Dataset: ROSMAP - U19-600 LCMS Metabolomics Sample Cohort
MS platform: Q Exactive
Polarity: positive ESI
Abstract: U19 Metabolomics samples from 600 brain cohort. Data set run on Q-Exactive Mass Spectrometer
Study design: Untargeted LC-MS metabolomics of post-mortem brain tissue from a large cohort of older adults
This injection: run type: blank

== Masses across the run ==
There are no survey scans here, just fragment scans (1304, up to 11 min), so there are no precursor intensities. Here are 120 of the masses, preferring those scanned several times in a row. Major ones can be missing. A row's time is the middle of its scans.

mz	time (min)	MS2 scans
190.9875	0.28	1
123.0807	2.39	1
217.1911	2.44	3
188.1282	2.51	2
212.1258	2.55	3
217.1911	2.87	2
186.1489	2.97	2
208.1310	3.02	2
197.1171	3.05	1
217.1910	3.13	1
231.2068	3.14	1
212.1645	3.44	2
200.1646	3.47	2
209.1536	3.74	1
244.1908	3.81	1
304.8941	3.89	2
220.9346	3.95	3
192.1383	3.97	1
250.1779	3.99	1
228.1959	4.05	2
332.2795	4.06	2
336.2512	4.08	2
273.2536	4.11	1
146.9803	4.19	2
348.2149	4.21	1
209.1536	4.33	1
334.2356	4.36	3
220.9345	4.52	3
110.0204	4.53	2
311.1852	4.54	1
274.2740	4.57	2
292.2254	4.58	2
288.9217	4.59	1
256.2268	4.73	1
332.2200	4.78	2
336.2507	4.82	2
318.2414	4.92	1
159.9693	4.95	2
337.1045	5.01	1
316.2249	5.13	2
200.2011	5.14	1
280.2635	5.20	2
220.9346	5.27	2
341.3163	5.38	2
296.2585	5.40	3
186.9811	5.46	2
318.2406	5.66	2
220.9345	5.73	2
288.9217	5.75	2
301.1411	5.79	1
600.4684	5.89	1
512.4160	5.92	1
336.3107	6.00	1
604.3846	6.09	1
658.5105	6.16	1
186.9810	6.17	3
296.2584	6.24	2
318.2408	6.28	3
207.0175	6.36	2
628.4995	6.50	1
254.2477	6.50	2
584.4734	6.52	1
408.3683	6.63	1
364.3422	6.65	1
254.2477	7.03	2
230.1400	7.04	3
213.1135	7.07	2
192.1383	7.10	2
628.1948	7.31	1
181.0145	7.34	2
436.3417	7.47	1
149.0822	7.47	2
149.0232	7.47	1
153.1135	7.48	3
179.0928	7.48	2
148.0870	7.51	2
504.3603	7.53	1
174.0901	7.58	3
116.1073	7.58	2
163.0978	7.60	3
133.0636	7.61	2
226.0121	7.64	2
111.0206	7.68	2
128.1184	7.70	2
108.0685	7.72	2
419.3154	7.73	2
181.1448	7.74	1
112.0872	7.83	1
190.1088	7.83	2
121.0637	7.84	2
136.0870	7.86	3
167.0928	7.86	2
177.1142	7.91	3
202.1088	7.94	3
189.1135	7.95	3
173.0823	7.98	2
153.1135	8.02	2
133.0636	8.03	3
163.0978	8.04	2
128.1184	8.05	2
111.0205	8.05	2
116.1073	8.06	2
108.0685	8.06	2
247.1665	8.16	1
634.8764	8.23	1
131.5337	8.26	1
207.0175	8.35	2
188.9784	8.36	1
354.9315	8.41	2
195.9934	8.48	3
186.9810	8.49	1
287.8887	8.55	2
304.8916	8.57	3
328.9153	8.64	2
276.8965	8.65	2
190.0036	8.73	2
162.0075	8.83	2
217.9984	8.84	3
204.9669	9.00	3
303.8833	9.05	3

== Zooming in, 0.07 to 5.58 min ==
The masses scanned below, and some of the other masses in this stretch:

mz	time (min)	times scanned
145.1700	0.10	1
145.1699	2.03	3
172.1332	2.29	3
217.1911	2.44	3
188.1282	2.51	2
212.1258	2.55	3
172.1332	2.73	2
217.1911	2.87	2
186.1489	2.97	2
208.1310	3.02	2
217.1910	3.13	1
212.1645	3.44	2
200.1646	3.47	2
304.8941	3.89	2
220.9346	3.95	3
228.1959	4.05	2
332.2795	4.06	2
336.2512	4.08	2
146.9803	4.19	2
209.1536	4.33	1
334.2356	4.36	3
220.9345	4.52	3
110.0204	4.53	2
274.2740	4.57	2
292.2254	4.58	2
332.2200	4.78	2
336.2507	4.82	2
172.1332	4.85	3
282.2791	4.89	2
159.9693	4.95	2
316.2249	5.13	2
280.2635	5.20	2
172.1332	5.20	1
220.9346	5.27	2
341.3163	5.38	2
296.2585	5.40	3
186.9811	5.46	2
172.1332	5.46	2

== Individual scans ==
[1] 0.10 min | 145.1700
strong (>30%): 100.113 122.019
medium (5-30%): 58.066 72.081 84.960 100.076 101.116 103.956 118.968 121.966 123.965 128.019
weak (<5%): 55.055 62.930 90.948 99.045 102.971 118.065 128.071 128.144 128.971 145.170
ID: C8H21N2+; most likely C8H20N2 as [M+H]+. No structure assigned. (p = 0.92). Class: Organonitrogen compounds.
Peaks: 58.066 C3H8N+ (C5H13N lost) | 72.081 C4H10N+ (C4H11N lost) | 100.113 C6H14N+ (C2H7N lost) | 145.170 C8H21N2+ precursor

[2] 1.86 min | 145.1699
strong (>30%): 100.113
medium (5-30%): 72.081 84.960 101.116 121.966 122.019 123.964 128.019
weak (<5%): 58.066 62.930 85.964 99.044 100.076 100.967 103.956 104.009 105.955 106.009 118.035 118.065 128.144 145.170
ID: C8H21N2+; most likely C8H20N2 as [M+H]+. No structure assigned. (p = 0.91). Class: Organonitrogen compounds.
Peaks: 72.081 C4H10N+ (C4H11N lost) | 100.113 C6H14N+ (C2H7N lost) | 145.170 C8H21N2+ precursor
Possible structures for C8H20N2 [M+H]+ (probability): N,N'-diethylbutane-1,4-diamine, CCNCCCCNCC (0.32) | none of these (0.68)

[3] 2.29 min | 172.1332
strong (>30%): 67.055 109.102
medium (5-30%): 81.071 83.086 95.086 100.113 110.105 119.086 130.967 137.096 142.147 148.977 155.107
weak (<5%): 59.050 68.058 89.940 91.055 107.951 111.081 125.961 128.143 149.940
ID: Composition C9H18NO2+; not identified further. (p = 1.00).
Peaks: 67.055 C5H7+ | 81.071 C6H9+ (C3H9NO2 lost) | 83.086 C6H11+ (C3H7NO2 lost) | 95.086 C7H11+ (C2H7NO2 lost) | 109.102 C8H13+ (CH5NO2 lost) | 111.081 C7H11O+ (C2H7NO lost) | 119.086 C9H11+ (2 H2O + NH3 lost) | 137.096 C9H13O+ (H2O + NH3 lost) | 155.107 C9H15O2+ (NH3 lost)

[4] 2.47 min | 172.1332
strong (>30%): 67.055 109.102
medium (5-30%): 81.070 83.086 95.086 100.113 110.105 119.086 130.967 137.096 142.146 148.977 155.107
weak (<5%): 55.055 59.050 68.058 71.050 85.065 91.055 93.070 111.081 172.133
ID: Composition C9H18NO2+; not identified further. (p = 1.00).
Peaks: 67.055 C5H7+ | 81.070 C6H9+ (C3H9NO2 lost) | 83.086 C6H11+ (C3H7NO2 lost) | 95.086 C7H11+ (C2H7NO2 lost) | 109.102 C8H13+ (CH5NO2 lost) | 111.081 C7H11O+ (C2H7NO lost) | 119.086 C9H11+ (2 H2O + NH3 lost) | 137.096 C9H13O+ (H2O + NH3 lost) | 155.107 C9H15O2+ (NH3 lost) | 172.133 C9H18NO2+ precursor

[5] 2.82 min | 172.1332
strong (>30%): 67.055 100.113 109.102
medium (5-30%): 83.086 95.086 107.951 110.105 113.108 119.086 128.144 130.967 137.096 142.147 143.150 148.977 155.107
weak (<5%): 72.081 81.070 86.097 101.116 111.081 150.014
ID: Composition C9H18NO2+; not identified further. (p = 1.00).
Peaks: 67.055 C5H7+ | 81.070 C6H9+ (C3H9NO2 lost) | 83.086 C6H11+ (C3H7NO2 lost) | 95.086 C7H11+ (C2H7NO2 lost) | 109.102 C8H13+ (CH5NO2 lost) | 111.081 C7H11O+ (C2H7NO lost) | 119.086 C9H11+ (2 H2O + NH3 lost) | 137.096 C9H13O+ (H2O + NH3 lost) | 155.107 C9H15O2+ (NH3 lost)

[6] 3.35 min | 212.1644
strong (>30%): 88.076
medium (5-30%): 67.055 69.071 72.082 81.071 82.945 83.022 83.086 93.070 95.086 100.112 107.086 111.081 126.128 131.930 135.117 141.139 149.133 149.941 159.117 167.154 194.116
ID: Composition C12H22NO2+; not identified further. (p = 1.00).
Peaks: 67.055 C5H7+ | 69.071 C5H9+ | 81.071 C6H9+ | 83.086 C6H11+ | 93.070 C7H9+ | 95.086 C7H11+ | 107.086 C8H11+ | 111.081 C7H11O+ | 135.117 C10H15+ (C2H7NO2 lost) | 149.133 C11H17+ (CH5NO2 lost) | 159.117 C12H15+ (2 H2O + NH3 lost)

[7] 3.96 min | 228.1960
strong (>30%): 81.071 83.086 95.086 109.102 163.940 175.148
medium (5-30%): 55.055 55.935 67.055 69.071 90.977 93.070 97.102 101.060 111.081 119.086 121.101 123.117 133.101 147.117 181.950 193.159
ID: Composition C13H26NO2+; not identified further. (p = 0.99).
Peaks: 55.055 C4H7+ | 67.055 C5H7+ | 69.071 C5H9+ | 81.071 C6H9+ | 83.086 C6H11+ | 93.070 C7H9+ | 95.086 C7H11+ | 97.102 C7H13+ | 101.060 C5H9O2+ | 109.102 C8H13+ | 111.081 C7H11O+ | 119.086 C9H11+ | 121.101 C9H13+ | 123.117 C9H15+ | 133.101 C10H13+ | 147.117 C11H15+ | 175.148 C13H19+ (2 H2O + NH3 lost) | 193.159 C13H21O+ (H2O + NH3 lost)

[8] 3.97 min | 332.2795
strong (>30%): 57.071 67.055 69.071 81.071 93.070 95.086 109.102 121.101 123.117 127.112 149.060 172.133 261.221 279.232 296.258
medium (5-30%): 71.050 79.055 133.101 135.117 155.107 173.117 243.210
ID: Composition C18H38NO4+; not identified further. (p = 1.00).
Peaks: 57.071 C4H9+ | 67.055 C5H7+ | 69.071 C5H9+ | 71.050 C4H7O+ | 79.055 C6H7+ | 81.071 C6H9+ | 93.070 C7H9+ | 95.086 C7H11+ | 109.102 C8H13+ | 121.101 C9H13+ | 123.117 C9H15+ | 127.112 C8H15O+ | 133.101 C10H13+ | 135.117 C10H15+ | 155.107 C9H15O2+ | 172.133 C9H18NO2+ | 173.117 C9H17O3+ | 243.210 C18H27+ | 261.221 C18H29O+ | 279.232 C18H31O2+ (2 H2O + NH3 lost) | 296.258 C18H34NO2+ (2 H2O lost)

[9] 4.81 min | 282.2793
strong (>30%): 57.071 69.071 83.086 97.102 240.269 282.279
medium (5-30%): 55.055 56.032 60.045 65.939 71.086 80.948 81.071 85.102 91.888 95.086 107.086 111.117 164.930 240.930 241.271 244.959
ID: Composition C18H36NO+; not identified further. (p = 1.00).
Peaks: 55.055 C4H7+ | 57.071 C4H9+ | 60.045 C2H6NO+ | 69.071 C5H9+ | 71.086 C5H11+ | 81.071 C6H9+ | 83.086 C6H11+ | 85.102 C6H13+ | 95.086 C7H11+ | 97.102 C7H13+ | 107.086 C8H11+ | 111.117 C8H15+ | 240.269 C16H34N+ (C2H2O lost) | 282.279 C18H36NO+ precursor
Possible structures (probability): N-[(E)-hexadec-2-enyl]acetamide, CCCCCCCCCCCCCC=CCNC(C)=O as [M+H]+ (0.26) | N-[(2S,3R)-3-hydroxyhexadecan-2-yl]acetamide, CCCCCCCCCCCCCC(O)C(C)NC(C)=O as [M+H-H2O]+ (0.08) | none of these (0.66)

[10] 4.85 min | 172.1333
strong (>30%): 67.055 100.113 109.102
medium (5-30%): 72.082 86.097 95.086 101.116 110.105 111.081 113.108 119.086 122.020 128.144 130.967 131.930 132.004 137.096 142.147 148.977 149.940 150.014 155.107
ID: Composition C9H18NO2+; not identified further. (p = 1.00).
Peaks: 67.055 C5H7+ | 95.086 C7H11+ (C2H7NO2 lost) | 109.102 C8H13+ (CH5NO2 lost) | 111.081 C7H11O+ (C2H7NO lost) | 119.086 C9H11+ (2 H2O + NH3 lost) | 137.096 C9H13O+ (H2O + NH3 lost) | 155.107 C9H15O2+ (NH3 lost)

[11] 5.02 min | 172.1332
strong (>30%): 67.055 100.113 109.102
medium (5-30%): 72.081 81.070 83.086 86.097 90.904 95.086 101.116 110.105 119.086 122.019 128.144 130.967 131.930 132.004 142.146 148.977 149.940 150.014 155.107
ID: Composition C9H18NO2+; not identified further. (p = 1.00).
Peaks: 67.055 C5H7+ | 81.070 C6H9+ (C3H9NO2 lost) | 83.086 C6H11+ (C3H7NO2 lost) | 95.086 C7H11+ (C2H7NO2 lost) | 109.102 C8H13+ (CH5NO2 lost) | 119.086 C9H11+ (2 H2O + NH3 lost) | 155.107 C9H15O2+ (NH3 lost)

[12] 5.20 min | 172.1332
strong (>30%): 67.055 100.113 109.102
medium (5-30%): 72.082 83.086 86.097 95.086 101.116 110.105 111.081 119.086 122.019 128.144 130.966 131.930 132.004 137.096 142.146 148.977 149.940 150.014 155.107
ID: Composition C9H18NO2+; not identified further. (p = 1.00).
Peaks: 67.055 C5H7+ | 83.086 C6H11+ (C3H7NO2 lost) | 95.086 C7H11+ (C2H7NO2 lost) | 109.102 C8H13+ (CH5NO2 lost) | 111.081 C7H11O+ (C2H7NO lost) | 119.086 C9H11+ (2 H2O + NH3 lost) | 137.096 C9H13O+ (H2O + NH3 lost) | 155.107 C9H15O2+ (NH3 lost)

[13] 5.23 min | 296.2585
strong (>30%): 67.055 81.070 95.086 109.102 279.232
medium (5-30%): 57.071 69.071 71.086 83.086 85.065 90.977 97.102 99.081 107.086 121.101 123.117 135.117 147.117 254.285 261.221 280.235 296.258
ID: Composition C18H34NO2+; not identified further. (p = 0.99).
Peaks: 57.071 C4H9+ | 67.055 C5H7+ | 69.071 C5H9+ | 71.086 C5H11+ | 81.070 C6H9+ | 83.086 C6H11+ | 85.065 C5H9O+ | 95.086 C7H11+ | 97.102 C7H13+ | 99.081 C6H11O+ | 107.086 C8H11+ | 109.102 C8H13+ | 121.101 C9H13+ | 123.117 C9H15+ | 135.117 C10H15+ | 147.117 C11H15+ | 261.221 C18H29O+ (H2O + NH3 lost) | 279.232 C18H31O2+ (NH3 lost) | 296.258 C18H34NO2+ precursor

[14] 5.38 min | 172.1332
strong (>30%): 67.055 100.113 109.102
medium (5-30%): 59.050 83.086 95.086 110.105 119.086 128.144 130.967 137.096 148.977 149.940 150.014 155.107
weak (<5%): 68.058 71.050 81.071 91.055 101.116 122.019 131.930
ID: Composition C9H18NO2+; not identified further. (p = 1.00).
Peaks: 59.050 C3H7O+ | 67.055 C5H7+ | 81.071 C6H9+ (C3H9NO2 lost) | 83.086 C6H11+ (C3H7NO2 lost) | 95.086 C7H11+ (C2H7NO2 lost) | 109.102 C8H13+ (CH5NO2 lost) | 119.086 C9H11+ (2 H2O + NH3 lost) | 137.096 C9H13O+ (H2O + NH3 lost) | 155.107 C9H15O2+ (NH3 lost)

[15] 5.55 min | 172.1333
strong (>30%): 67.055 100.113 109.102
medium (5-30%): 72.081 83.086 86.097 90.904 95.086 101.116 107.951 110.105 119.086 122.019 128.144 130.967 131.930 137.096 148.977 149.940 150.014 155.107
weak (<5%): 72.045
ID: Composition C9H18NO2+; not identified further. (p = 1.00).
Peaks: 67.055 C5H7+ | 83.086 C6H11+ (C3H7NO2 lost) | 95.086 C7H11+ (C2H7NO2 lost) | 109.102 C8H13+ (CH5NO2 lost) | 119.086 C9H11+ (2 H2O + NH3 lost) | 137.096 C9H13O+ (H2O + NH3 lost) | 155.107 C9H15O2+ (NH3 lost)

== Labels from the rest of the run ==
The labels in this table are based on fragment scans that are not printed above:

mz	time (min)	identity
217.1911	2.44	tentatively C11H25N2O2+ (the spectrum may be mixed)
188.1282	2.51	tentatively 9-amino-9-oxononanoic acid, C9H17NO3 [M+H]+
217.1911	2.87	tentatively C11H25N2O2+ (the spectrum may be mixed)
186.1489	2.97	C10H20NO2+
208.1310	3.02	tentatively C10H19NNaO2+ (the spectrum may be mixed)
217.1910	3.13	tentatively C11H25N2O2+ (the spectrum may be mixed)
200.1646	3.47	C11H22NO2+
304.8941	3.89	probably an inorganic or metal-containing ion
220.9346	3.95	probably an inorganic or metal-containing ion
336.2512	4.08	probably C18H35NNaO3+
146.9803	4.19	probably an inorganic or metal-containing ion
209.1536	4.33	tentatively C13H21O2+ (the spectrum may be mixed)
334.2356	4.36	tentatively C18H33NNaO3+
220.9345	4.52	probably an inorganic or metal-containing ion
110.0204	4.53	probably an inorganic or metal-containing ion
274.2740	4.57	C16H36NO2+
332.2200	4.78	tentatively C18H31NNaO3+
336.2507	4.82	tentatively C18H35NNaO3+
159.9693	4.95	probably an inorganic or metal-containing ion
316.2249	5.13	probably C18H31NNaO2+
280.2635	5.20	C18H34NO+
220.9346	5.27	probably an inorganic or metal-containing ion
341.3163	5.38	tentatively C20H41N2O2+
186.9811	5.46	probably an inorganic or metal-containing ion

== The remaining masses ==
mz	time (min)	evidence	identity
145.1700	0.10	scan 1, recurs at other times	probably C8H20N2 [M+H]+ (perhaps background, or a peak's tail)
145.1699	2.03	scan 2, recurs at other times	probably C8H20N2 [M+H]+ (perhaps background, or a peak's tail)
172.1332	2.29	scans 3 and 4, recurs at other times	C9H18NO2+ (perhaps background, or a peak's tail)
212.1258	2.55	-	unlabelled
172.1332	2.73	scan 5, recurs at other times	C9H18NO2+ (perhaps background, or a peak's tail)
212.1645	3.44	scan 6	C12H22NO2+
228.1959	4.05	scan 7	C13H26NO2+
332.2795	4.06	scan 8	C18H38NO4+
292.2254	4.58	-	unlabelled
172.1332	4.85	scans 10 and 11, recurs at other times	C9H18NO2+ (perhaps background, or a peak's tail)
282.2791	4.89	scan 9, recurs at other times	C18H36NO+ (perhaps background, or a peak's tail)
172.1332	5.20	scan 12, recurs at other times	C9H18NO2+ (perhaps background, or a peak's tail)
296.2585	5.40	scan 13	C18H34NO2+
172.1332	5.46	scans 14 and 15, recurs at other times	C9H18NO2+ (perhaps background, or a peak's tail)